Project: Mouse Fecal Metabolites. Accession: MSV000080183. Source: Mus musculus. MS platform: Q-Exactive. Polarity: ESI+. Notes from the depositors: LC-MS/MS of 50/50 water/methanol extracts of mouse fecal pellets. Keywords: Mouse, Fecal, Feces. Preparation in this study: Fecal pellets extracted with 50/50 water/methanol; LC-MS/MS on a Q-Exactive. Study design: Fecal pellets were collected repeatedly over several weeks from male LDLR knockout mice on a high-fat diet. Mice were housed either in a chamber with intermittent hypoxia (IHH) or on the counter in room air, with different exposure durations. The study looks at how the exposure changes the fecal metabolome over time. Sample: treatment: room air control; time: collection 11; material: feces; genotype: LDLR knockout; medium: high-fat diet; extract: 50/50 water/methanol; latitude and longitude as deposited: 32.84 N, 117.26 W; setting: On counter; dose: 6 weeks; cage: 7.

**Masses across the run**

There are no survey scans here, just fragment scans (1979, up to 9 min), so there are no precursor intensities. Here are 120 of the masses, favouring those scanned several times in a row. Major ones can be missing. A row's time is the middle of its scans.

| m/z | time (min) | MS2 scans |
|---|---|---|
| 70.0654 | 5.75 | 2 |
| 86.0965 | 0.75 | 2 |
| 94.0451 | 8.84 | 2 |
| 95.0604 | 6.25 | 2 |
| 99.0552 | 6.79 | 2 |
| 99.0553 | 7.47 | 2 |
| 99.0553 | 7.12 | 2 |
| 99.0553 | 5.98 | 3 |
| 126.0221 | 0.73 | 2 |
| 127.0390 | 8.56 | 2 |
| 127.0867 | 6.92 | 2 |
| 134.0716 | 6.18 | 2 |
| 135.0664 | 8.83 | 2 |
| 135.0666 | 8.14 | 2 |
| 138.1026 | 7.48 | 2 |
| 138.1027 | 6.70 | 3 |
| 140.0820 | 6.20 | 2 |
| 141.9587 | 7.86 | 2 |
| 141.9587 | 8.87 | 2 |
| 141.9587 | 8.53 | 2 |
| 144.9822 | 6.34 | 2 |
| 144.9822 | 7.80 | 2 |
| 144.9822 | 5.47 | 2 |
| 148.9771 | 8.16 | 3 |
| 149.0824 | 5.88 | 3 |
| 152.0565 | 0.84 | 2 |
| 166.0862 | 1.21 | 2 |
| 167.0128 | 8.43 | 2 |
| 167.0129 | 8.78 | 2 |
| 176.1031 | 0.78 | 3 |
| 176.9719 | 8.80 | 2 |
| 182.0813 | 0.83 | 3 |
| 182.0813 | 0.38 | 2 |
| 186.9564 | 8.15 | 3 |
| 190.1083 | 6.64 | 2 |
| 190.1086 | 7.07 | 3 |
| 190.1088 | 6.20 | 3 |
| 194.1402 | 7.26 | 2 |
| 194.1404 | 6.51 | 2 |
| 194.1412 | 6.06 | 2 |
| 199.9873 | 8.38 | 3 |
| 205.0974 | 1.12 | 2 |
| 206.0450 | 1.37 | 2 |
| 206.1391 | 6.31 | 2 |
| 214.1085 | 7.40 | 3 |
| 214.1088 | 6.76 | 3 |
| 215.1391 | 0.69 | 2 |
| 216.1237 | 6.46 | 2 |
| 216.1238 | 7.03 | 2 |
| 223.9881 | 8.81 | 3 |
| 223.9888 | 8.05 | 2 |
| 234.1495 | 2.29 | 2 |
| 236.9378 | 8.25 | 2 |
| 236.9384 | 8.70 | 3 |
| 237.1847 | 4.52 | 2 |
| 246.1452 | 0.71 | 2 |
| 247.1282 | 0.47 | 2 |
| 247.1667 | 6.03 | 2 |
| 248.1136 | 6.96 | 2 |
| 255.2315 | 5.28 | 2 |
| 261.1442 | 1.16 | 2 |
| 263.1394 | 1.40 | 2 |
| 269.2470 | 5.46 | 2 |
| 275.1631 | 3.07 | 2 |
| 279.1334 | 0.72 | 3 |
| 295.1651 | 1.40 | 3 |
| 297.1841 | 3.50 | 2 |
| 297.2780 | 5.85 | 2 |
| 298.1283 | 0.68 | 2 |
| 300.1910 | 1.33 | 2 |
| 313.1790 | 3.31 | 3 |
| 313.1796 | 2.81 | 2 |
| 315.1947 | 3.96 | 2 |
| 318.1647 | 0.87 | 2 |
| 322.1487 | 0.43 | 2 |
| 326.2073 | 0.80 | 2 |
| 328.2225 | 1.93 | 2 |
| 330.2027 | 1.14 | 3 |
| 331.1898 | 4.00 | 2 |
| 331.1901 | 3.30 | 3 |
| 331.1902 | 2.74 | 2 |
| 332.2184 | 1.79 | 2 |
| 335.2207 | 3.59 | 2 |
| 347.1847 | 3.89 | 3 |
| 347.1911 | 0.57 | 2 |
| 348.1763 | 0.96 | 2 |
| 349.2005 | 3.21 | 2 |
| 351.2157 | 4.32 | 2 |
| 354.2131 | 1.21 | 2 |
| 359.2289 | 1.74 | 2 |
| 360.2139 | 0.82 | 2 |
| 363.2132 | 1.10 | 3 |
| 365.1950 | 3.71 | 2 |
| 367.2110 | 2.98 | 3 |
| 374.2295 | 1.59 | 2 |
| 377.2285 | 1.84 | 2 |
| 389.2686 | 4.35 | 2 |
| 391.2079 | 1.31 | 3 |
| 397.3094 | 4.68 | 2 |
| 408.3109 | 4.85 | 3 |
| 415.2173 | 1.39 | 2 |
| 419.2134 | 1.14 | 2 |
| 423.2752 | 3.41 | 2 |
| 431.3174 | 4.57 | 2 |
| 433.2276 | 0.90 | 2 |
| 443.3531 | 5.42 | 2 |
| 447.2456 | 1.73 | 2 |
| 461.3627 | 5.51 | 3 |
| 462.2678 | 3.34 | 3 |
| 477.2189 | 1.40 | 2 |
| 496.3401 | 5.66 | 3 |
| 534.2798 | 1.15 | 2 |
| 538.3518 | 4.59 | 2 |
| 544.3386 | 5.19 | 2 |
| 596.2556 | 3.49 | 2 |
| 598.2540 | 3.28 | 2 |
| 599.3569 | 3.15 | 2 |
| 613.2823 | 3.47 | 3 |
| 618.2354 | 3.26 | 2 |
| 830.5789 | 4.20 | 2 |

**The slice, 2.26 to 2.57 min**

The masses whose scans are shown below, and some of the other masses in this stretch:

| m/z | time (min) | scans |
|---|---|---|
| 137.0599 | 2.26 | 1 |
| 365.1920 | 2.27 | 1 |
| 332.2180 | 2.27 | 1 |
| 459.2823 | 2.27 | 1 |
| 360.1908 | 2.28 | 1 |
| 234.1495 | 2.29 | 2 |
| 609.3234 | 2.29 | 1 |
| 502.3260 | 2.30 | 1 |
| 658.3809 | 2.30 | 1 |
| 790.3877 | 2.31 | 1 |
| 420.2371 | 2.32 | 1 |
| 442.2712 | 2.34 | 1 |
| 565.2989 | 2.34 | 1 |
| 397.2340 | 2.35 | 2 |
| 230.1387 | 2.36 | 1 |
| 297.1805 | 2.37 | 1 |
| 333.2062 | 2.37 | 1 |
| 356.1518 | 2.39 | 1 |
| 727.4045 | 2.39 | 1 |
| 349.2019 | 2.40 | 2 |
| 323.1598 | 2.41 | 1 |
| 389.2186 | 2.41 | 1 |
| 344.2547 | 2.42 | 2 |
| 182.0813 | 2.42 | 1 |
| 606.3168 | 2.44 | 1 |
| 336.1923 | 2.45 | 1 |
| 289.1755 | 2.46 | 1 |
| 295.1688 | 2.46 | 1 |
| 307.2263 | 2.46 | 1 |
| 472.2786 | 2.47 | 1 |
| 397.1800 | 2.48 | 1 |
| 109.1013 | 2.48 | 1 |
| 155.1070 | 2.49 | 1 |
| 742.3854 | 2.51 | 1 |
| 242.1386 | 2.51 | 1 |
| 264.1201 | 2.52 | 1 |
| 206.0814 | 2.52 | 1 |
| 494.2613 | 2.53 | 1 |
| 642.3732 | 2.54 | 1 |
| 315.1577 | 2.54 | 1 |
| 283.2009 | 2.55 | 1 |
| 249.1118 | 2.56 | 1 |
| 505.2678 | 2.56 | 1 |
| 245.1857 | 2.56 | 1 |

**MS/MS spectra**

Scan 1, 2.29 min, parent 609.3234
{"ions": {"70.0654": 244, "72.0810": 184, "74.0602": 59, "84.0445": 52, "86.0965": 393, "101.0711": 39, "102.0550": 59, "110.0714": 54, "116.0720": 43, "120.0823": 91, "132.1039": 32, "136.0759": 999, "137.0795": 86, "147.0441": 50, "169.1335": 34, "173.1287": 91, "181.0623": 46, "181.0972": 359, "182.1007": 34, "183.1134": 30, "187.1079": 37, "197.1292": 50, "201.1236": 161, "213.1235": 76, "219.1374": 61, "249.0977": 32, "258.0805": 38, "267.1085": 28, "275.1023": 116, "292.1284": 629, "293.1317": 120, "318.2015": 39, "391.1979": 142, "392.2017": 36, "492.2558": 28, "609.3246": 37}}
Best ion formula, uncertain: C28H45N6O9+.
Annotated peaks:
609.3246: C28H45N6O9+ precursor
292.1284: C14H18N3O4+
275.1023: C14H15N2O4+
219.1374: C14H19O2+
213.1235: C10H17N2O3+
201.1236: C9H17N2O3+
197.1292: C10H17N2O2+
181.0972: C9H13N2O2+
173.1287: C8H17N2O2+
147.0441: C9H7O2+
136.0759: C8H10NO+
110.0714: C5H8N3+
102.0550: C4H8NO2+
86.0965: C5H12N+
84.0445: C4H6NO+
74.0602: C3H8NO+
72.0810: C4H10N+
70.0654: C4H8N+

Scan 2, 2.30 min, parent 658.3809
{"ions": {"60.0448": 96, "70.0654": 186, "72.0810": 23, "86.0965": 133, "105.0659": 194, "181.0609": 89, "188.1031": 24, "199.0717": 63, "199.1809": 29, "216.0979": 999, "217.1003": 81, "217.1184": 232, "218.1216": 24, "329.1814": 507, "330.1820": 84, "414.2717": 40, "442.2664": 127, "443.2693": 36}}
C29H52N7O10+; most likely C29H51N7O10 as [M+H]+. No structure assigned. Likely class: Polypeptides.
Annotated peaks:
216.0979: C8H14N3O4+
181.0609: C8H9N2O3+
105.0659: C3H9N2O2+
86.0965: C5H12N+
70.0654: C4H8N+
60.0448: C2H6NO+

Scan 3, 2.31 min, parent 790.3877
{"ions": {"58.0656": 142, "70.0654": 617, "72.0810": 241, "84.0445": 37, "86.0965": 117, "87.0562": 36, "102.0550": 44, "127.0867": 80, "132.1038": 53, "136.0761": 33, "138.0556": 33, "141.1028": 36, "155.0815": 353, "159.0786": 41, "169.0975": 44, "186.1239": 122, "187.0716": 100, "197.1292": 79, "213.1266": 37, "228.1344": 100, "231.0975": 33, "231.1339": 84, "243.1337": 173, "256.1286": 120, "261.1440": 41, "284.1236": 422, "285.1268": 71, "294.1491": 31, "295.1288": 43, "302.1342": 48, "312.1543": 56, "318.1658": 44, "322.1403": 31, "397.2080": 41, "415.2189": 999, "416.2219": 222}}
Small ions: 86.0965 C5H12N+, 72.0810 C4H10N+, 70.0654 C4H8N+, 58.0656 C3H8N+. Often a marker: 70.0654 (proline immonium); isomers are possible. Formula: undetermined. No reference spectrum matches.

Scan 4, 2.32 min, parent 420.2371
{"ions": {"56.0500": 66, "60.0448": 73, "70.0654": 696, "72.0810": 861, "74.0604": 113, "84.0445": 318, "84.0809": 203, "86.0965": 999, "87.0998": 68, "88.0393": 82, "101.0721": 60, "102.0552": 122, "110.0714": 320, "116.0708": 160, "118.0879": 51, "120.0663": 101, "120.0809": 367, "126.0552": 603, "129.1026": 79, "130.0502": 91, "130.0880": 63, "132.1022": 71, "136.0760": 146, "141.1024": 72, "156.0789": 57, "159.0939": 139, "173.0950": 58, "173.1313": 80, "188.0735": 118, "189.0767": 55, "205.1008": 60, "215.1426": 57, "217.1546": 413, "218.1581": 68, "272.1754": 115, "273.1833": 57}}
Best ion formula, uncertain: C18H34N3O8+.
Annotated peaks:
272.1754: C16H22N3O+
217.1546: C10H21N2O3+
215.1426: C15H19O+
205.1008: C16H13+
141.1024: C7H13N2O+
136.0760: C8H10NO+
132.1022: C6H14NO2+
130.0502: C5H8NO3+
129.1026: C6H13N2O+
126.0552: C6H8NO2+
120.0809: C8H10N+
120.0663: C4H10NO3+
116.0708: C5H10NO2+
110.0714: C5H8N3+
102.0552: C4H8NO2+
88.0393: C3H6NO2+
86.0965: C5H12N+
84.0809: C5H10N+
84.0445: C4H6NO+
74.0604: C3H8NO+
72.0810: C4H10N+
70.0654: C4H8N+
60.0448: C2H6NO+
56.0500: C3H6N+

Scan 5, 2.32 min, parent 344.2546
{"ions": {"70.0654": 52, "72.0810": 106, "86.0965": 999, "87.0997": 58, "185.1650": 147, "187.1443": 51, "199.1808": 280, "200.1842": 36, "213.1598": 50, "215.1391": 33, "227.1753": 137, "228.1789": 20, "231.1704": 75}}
C17H34N3O4+; most likely C17H33N3O4 as [M+H]+. No structure assigned.
Candidates for C17H33N3O4 [M+H]+, with the chance of each:
Leu-Leu-Val, CC(C)CC(N)C(=O)NC(CC(C)C)C(=O)NC(C(=O)O)C(C)C 0.05
Ile-Leu-Val, CCC(C)C(N)C(=O)NC(CC(C)C)C(=O)NC(C(=O)O)C(C)C 0.03
Leu-Ile-Val, CCC(C)C(NC(=O)C(N)CC(C)C)C(=O)NC(C(=O)O)C(C)C 0.03
other 0.89
Annotated peaks:
231.1704: C11H23N2O3+
227.1753: C12H23N2O2+
213.1598: C11H21N2O2+
199.1808: C11H23N2O+
187.1443: C9H19N2O2+
185.1650: C10H21N2O+
86.0965: C5H12N+
72.0810: C4H10N+
70.0654: C4H8N+

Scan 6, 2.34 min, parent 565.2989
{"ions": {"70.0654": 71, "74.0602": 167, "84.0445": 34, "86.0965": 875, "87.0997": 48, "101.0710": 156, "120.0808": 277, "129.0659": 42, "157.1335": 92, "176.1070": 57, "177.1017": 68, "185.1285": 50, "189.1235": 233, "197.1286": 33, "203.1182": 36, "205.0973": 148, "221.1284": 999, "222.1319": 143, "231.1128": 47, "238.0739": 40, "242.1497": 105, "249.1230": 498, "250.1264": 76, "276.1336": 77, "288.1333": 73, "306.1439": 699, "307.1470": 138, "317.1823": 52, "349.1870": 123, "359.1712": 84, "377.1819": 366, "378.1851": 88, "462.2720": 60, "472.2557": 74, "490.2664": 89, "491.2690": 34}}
C26H41N6O8+; most likely C26H40N6O8 as [M+H]+. No structure assigned. Likely class: Polypeptides.
Annotated peaks:
490.2664: C24H36N5O6+ (loss of C2H5NO2)
472.2557: C24H34N5O5+ (loss of C2H7NO3)
462.2720: C23H36N5O5+
377.1819: C18H25N4O5+
317.1823: C13H25N4O5+
306.1439: C15H20N3O4+
276.1336: C14H18N3O3+
249.1230: C13H17N2O3+
242.1497: C11H20N3O3+
231.1128: C13H15N2O2+
221.1284: C12H17N2O2+
205.0973: C11H13N2O2+
189.1235: C8H17N2O3+
185.1285: C9H17N2O2+
177.1017: C10H13N2O+
176.1070: C11H14NO+
157.1335: C8H17N2O+
129.0659: C5H9N2O2+
120.0808: C8H10N+
101.0710: C4H9N2O+
86.0965: C5H12N+
74.0602: C3H8NO+
70.0654: C4H8N+

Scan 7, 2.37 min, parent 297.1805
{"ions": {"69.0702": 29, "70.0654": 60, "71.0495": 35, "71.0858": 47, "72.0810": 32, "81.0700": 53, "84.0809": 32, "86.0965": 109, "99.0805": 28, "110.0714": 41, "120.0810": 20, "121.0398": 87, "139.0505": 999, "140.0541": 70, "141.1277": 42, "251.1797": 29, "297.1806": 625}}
Best ion formula, uncertain: C15H25N2O4+. This ion alone may not settle the call.
Annotated peaks:
297.1806: C15H25N2O4+ precursor
141.1277: C9H17O+
139.0505: C6H7N2O2+
121.0398: C6H5N2O+
86.0965: C5H12N+
81.0700: C6H9+
71.0858: C5H11+
70.0654: C4H8N+

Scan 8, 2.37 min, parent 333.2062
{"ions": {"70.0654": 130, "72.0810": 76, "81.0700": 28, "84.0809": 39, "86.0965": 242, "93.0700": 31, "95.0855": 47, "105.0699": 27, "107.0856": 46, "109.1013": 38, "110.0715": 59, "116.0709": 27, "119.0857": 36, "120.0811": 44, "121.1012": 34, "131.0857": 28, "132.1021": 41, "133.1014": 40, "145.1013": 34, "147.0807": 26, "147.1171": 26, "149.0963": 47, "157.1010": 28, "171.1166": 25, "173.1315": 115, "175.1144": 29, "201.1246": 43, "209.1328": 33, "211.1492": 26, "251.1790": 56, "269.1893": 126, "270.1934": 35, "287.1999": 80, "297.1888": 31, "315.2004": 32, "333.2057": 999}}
Mass differences fit CH2O2 to 287.1999, CH2O2 + H2O to 269.1893. Small ions: 171.1166 C13H15+, 157.1010 C12H13+, 147.1171 C11H15+, 145.1013 C11H13+, 133.1014 C10H13+, 131.0857 C10H11+, 121.1012 C9H13+, 120.0811 C8H10N+, 119.0857 C9H11+, 116.0709 C5H10NO2+, 109.1013 C8H13+, 107.0856 C8H11+, 105.0699 C8H9+, 95.0855 C7H11+, 93.0700 C7H9+, 86.0965 C5H12N+, 84.0809 C5H10N+, 81.0700 C6H9+, 72.0810 C4H10N+, 70.0654 C4H8N+. Often a marker: 120.0811 (phenylalanine immonium), 86.0965 (leucine or isoleucine immonium), 84.0809 (lysine or pipecolate immonium); isomers are possible. Formula: undetermined. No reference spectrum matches.

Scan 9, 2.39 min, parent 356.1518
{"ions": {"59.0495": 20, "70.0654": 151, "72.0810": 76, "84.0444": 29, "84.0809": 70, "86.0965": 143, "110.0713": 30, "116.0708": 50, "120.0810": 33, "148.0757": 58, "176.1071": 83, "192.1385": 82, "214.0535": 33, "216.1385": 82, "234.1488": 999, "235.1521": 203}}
Tentative formulas, best first: C17H26NO5S+ 0.56. Under C17H26NO5S+: assigned ions: 234.1488 C14H20NO2+, 216.1385 C14H18NO+, 192.1385 C12H18NO+, 176.1071 C11H14NO+, 148.0757 C9H10NO+, 116.0708 C5H10NO2+, 86.0965 C5H12N+, 84.0809 C5H10N+, 72.0810 C4H10N+, 70.0654 C4H8N+. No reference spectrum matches.

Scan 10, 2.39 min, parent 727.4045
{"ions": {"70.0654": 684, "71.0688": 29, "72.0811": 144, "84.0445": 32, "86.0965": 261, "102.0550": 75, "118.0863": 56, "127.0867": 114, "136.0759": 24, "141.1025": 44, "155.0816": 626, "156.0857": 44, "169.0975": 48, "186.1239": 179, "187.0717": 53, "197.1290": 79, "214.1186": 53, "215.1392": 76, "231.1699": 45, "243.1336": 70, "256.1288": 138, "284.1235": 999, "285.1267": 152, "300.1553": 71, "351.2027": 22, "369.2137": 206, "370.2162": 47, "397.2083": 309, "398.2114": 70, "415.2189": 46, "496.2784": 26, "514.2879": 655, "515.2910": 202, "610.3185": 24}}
Best ion formula, uncertain: C32H55N8O11+.
Annotated peaks:
514.2879: C23H40N5O8+
284.1235: C12H18N3O5+
256.1288: C11H18N3O4+
243.1336: C11H19N2O4+
231.1699: C11H23N2O3+
215.1392: C10H19N2O3+
214.1186: C9H16N3O3+
197.1290: C10H17N2O2+
186.1239: C8H16N3O2+
169.0975: C8H13N2O2+
155.0816: C7H11N2O2+
141.1025: C7H13N2O+
127.0867: C6H11N2O+
118.0863: C5H12NO2+
102.0550: C4H8NO2+
86.0965: C5H12N+
72.0811: C4H10N+
70.0654: C4H8N+

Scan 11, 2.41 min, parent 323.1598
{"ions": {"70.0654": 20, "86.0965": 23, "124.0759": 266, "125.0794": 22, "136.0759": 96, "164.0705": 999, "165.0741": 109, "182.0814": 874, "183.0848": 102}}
Best ion formula, uncertain: C16H23N2O5+.
Annotated peaks:
182.0814: C9H12NO3+
164.0705: C9H10NO2+
136.0759: C8H10NO+
124.0759: C7H10NO+

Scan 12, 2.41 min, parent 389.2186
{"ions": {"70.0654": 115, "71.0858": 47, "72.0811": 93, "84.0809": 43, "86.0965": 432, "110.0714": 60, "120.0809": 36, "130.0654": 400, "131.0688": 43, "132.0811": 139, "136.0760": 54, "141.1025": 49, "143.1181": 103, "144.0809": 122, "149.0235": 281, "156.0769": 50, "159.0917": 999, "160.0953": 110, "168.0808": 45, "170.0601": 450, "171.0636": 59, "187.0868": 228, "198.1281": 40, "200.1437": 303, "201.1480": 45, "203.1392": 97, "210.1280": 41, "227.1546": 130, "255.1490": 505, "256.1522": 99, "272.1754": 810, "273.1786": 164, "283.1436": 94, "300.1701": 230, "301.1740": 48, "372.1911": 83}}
[M+H]+ of C20H28N4O4; a weak lead is CC(C)CC(NC(=O)C(N)Cc1c[nH]c2ccccc12)C(=O)NC(C)C(=O)O or something close to it.
Candidates for C20H28N4O4 [M+H]+, with the chance of each:
CC(C)CC(NC(=O)C(N)Cc1c[nH]c2ccccc12)C(=O)NC(C)C(=O)O 0.32
CCC(C)C(NC(=O)C(N)Cc1c[nH]c2ccccc12)C(=O)NC(C)C(=O)O 0.05
other 0.63
Annotated peaks:
372.1911: C20H26N3O4+ (loss of NH3)
300.1701: C17H22N3O2+ (loss of C3H7NO2)
283.1436: C17H19N2O2+
272.1754: C16H22N3O+
255.1490: C16H19N2O+
227.1546: C15H19N2+
210.1280: C15H16N+
203.1392: C9H19N2O3+
200.1437: C14H18N+
198.1281: C14H16N+
187.0868: C11H11N2O+
170.0601: C11H8NO+
168.0808: C12H10N+
159.0917: C10H11N2+
156.0769: C6H10N3O2+
149.0235: C8H5O3+
144.0809: C10H10N+
143.1181: C7H15N2O+
141.1025: C7H13N2O+
136.0760: C8H10NO+
132.0811: C9H10N+
130.0654: C9H8N+
110.0714: C5H8N3+
86.0965: C5H12N+
84.0809: C5H10N+
72.0811: C4H10N+
71.0858: C5H11+
70.0654: C4H8N+

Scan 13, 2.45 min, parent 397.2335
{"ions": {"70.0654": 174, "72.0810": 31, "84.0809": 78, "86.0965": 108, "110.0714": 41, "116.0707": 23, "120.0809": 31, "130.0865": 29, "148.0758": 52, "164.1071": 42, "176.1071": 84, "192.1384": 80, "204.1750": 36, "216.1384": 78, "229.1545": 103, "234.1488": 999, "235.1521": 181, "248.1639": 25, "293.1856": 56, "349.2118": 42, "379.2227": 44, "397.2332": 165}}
Best ion formula, uncertain: C20H33N2O6+.
Annotated peaks:
397.2332: C20H33N2O6+ precursor
379.2227: C20H31N2O5+ (loss of H2O)
349.2118: C19H29N2O4+ (loss of CH4O2)
293.1856: C16H25N2O3+
234.1488: C14H20NO2+
229.1545: C11H21N2O3+
216.1384: C14H18NO+
192.1384: C12H18NO+
176.1071: C11H14NO+
164.1071: C10H14NO+
148.0758: C9H10NO+
86.0965: C5H12N+
84.0809: C5H10N+
70.0654: C4H8N+

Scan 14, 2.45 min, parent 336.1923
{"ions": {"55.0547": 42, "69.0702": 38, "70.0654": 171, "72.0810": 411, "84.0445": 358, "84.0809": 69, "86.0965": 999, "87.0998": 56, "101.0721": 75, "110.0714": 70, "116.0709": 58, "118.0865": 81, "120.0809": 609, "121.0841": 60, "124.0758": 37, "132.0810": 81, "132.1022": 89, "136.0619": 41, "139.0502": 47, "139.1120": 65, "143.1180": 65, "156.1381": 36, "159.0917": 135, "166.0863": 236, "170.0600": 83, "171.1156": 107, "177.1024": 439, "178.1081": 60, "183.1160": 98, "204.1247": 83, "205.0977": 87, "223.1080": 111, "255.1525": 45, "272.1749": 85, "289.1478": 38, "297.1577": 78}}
[M+H]+ of C17H25N3O4; a weak lead is Leu-Gly-Phe, CC(C)CC(N)C(=O)NCC(=O)NC(Cc1ccccc1)C(=O)O or something close to it.
Candidates for C17H25N3O4 [M+H]+, with the chance of each:
Leu-Gly-Phe, CC(C)CC(N)C(=O)NCC(=O)NC(Cc1ccccc1)C(=O)O 0.14
Ile-Gly-Phe, CCC(C)C(N)C(=O)NCC(=O)NC(Cc1ccccc1)C(=O)O 0.06
Gly-Leu-Phe, CC(C)CC(NC(=O)CN)C(=O)NC(Cc1ccccc1)C(=O)O 0.05
other 0.75
Annotated peaks:
272.1749: C16H22N3O+ (loss of CH2O2 + H2O)
223.1080: C11H15N2O3+
205.0977: C11H13N2O2+
183.1160: C14H15+
177.1024: C10H13N2O+
170.0600: C11H8NO+
166.0863: C9H12NO2+
159.0917: C10H11N2+
143.1180: C7H15N2O+
139.1120: C9H15O+
139.0502: C6H7N2O2+
132.1022: C6H14NO2+
132.0810: C9H10N+
120.0809: C8H10N+
118.0865: C5H12NO2+
116.0709: C5H10NO2+
110.0714: C5H8N3+
86.0965: C5H12N+
84.0809: C5H10N+
84.0445: C4H6NO+
72.0810: C4H10N+
70.0654: C4H8N+
55.0547: C4H7+

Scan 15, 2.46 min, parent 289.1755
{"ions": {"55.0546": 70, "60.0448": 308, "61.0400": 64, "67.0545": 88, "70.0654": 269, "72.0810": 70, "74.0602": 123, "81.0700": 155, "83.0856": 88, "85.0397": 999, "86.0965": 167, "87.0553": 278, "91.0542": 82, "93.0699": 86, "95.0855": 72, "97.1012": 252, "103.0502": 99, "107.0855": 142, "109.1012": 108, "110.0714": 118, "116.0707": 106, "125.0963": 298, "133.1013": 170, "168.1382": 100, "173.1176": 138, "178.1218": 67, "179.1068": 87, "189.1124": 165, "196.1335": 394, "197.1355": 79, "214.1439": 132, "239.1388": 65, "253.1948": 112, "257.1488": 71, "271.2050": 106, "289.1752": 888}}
Mass differences fit C2H5NO2 to 214.1439, C8H13NO5 to 86.0965. Small ions: 116.0707 C5H10NO2+, 109.1012 C8H13+, 107.0855 C8H11+, 103.0502 C3H7N2O2+, 97.1012 C7H13+, 95.0855 C7H11+, 93.0699 C7H9+, 91.0542 C7H7+, 87.0553 C3H7N2O+, 86.0965 C5H12N+, 85.0397 C3H5N2O+, 83.0856 C6H11+, 81.0700 C6H9+, 74.0602 C3H8NO+, 72.0810 C4H10N+, 70.0654 C4H8N+, 67.0545 C5H7+, 60.0448 C2H6NO+, 55.0546 C4H7+. Often a marker: 86.0965 (leucine or isoleucine immonium), 70.0654 (proline immonium); isomers are possible. Tentative formulas, best first: C13H25N2O5+ 0.31. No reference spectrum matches.

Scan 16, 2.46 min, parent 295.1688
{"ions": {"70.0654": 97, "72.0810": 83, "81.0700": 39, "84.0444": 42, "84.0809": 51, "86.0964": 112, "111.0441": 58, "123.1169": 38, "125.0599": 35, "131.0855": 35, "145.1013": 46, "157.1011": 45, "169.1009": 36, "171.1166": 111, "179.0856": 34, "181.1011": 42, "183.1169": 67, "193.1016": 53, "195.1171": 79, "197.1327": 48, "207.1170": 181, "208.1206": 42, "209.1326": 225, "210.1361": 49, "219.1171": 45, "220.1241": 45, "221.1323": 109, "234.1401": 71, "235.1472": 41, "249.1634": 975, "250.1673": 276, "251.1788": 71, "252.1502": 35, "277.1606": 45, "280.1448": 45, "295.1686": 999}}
Mass differences fit CH2O2 to 249.1634. Small ions: 171.1166 C13H15+, 86.0964 C5H12N+, 84.0809 C5H10N+, 72.0810 C4H10N+, 70.0654 C4H8N+. Tentative formulas, best first: C12H27N2O4S+ 0.10. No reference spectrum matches.

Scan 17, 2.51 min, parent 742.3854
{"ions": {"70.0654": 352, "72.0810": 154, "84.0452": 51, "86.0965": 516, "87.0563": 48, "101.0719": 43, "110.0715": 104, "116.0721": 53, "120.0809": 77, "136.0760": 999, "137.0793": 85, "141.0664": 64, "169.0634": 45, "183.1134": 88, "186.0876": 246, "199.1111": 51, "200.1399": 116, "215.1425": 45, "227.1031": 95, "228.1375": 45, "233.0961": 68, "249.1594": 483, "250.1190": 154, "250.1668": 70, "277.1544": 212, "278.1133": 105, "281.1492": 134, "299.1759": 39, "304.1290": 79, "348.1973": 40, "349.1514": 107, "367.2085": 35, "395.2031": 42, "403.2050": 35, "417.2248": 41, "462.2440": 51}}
Small ions: 120.0809 C8H10N+, 86.0965 C5H12N+, 84.0452 C4H6NO+, 72.0810 C4H10N+, 70.0654 C4H8N+. Often a marker: 86.0965 (leucine or isoleucine immonium), 70.0654 (proline immonium); isomers are possible. Formula: undetermined. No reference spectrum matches.

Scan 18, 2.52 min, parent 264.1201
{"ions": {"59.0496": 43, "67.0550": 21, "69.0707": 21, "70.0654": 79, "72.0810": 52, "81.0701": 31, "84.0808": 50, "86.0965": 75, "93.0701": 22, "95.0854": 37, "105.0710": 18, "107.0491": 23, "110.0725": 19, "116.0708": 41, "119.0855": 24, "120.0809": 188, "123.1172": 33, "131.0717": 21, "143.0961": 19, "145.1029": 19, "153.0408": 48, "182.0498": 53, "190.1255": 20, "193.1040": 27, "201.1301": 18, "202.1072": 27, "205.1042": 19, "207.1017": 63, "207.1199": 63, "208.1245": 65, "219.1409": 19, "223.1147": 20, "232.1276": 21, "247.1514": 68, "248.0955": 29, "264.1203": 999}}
The ion is C12H19NNaO4+. Likely class: Carboxylic acids and derivatives. This ion alone may not settle the call.
Annotated peaks:
264.1203: C12H19NNaO4+ precursor
207.1017: C12H15O3+
202.1072: C9H16NO4+ (loss of C3H3Na)
123.1172: C9H15+
120.0809: C8H10N+
119.0855: C9H11+
116.0708: C5H10NO2+
107.0491: C7H7O+
95.0854: C7H11+
93.0701: C7H9+
86.0965: C5H12N+
84.0808: C5H10N+
81.0701: C6H9+
72.0810: C4H10N+
70.0654: C4H8N+
69.0707: C5H9+
67.0550: C5H7+
59.0496: C3H7O+

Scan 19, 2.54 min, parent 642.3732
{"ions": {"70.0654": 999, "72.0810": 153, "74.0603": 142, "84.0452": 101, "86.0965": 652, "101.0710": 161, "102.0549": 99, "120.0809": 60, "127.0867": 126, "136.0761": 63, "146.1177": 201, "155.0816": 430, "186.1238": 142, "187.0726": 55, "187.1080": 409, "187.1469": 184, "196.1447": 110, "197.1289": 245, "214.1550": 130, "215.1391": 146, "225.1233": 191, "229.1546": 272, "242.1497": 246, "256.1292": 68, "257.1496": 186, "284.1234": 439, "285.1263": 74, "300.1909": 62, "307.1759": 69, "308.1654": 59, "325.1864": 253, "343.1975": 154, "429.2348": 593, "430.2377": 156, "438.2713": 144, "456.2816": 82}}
Small ions: 136.0761 C8H10NO+, 120.0809 C8H10N+, 102.0549 C4H8NO2+, 101.0710 C4H9N2O+, 86.0965 C5H12N+, 84.0452 C4H6NO+, 74.0603 C3H8NO+, 72.0810 C4H10N+, 70.0654 C4H8N+. Often a marker: 86.0965 (leucine or isoleucine immonium), 70.0654 (proline immonium); isomers are possible. Formula: undetermined. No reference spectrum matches.

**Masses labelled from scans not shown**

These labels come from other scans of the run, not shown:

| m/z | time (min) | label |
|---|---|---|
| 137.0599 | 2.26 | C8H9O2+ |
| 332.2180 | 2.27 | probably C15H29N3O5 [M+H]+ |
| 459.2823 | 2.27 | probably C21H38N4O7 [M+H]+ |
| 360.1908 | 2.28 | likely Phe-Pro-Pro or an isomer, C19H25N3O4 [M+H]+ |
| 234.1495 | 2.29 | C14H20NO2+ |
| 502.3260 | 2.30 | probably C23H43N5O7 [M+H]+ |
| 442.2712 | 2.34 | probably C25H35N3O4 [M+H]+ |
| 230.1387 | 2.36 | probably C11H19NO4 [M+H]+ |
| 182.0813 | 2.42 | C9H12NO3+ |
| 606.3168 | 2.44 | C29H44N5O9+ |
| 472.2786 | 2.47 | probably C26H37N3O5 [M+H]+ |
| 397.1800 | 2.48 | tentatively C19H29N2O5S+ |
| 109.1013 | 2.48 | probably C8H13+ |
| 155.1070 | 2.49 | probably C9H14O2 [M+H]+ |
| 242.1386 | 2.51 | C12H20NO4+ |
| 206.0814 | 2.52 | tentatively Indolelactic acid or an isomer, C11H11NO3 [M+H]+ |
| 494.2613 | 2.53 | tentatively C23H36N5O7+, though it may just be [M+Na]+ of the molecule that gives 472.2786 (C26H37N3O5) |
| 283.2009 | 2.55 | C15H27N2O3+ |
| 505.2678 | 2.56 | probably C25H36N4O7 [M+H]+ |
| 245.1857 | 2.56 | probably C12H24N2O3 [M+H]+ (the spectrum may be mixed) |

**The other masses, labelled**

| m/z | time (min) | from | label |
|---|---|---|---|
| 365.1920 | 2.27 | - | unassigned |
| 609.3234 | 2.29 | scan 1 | tentatively C28H45N6O9+ |
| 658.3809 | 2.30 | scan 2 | probably C29H51N7O10 [M+H]+ |
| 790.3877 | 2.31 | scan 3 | unassigned |
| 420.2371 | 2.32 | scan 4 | tentatively C18H34N3O8+ |
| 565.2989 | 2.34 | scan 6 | probably C26H40N6O8 [M+H]+ |
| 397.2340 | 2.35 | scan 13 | tentatively C20H33N2O6+ |
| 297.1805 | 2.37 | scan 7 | tentatively C15H25N2O4+ |
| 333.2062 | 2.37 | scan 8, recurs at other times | unassigned (perhaps background, or a peak's tail) |
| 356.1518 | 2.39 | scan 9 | unassigned |
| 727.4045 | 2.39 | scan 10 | tentatively C32H55N8O11+ |
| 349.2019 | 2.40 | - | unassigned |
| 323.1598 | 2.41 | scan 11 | tentatively C16H23N2O5+ |
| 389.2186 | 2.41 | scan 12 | tentatively CC(C)CC(NC(=O)C(N)Cc1c[nH]c2ccccc12)C(=O)NC(C)C(=O)O or an isomer, C20H28N4O4 [M+H]+ |
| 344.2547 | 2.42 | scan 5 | probably C17H33N3O4 [M+H]+ |
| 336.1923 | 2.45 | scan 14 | tentatively Leu-Gly-Phe or an isomer, C17H25N3O4 [M+H]+ |
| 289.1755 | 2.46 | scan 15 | unassigned |
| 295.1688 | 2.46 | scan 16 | unassigned |
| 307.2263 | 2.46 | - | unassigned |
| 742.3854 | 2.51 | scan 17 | unassigned |
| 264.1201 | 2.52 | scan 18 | probably C12H19NNaO4+ |
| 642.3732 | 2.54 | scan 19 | unassigned |
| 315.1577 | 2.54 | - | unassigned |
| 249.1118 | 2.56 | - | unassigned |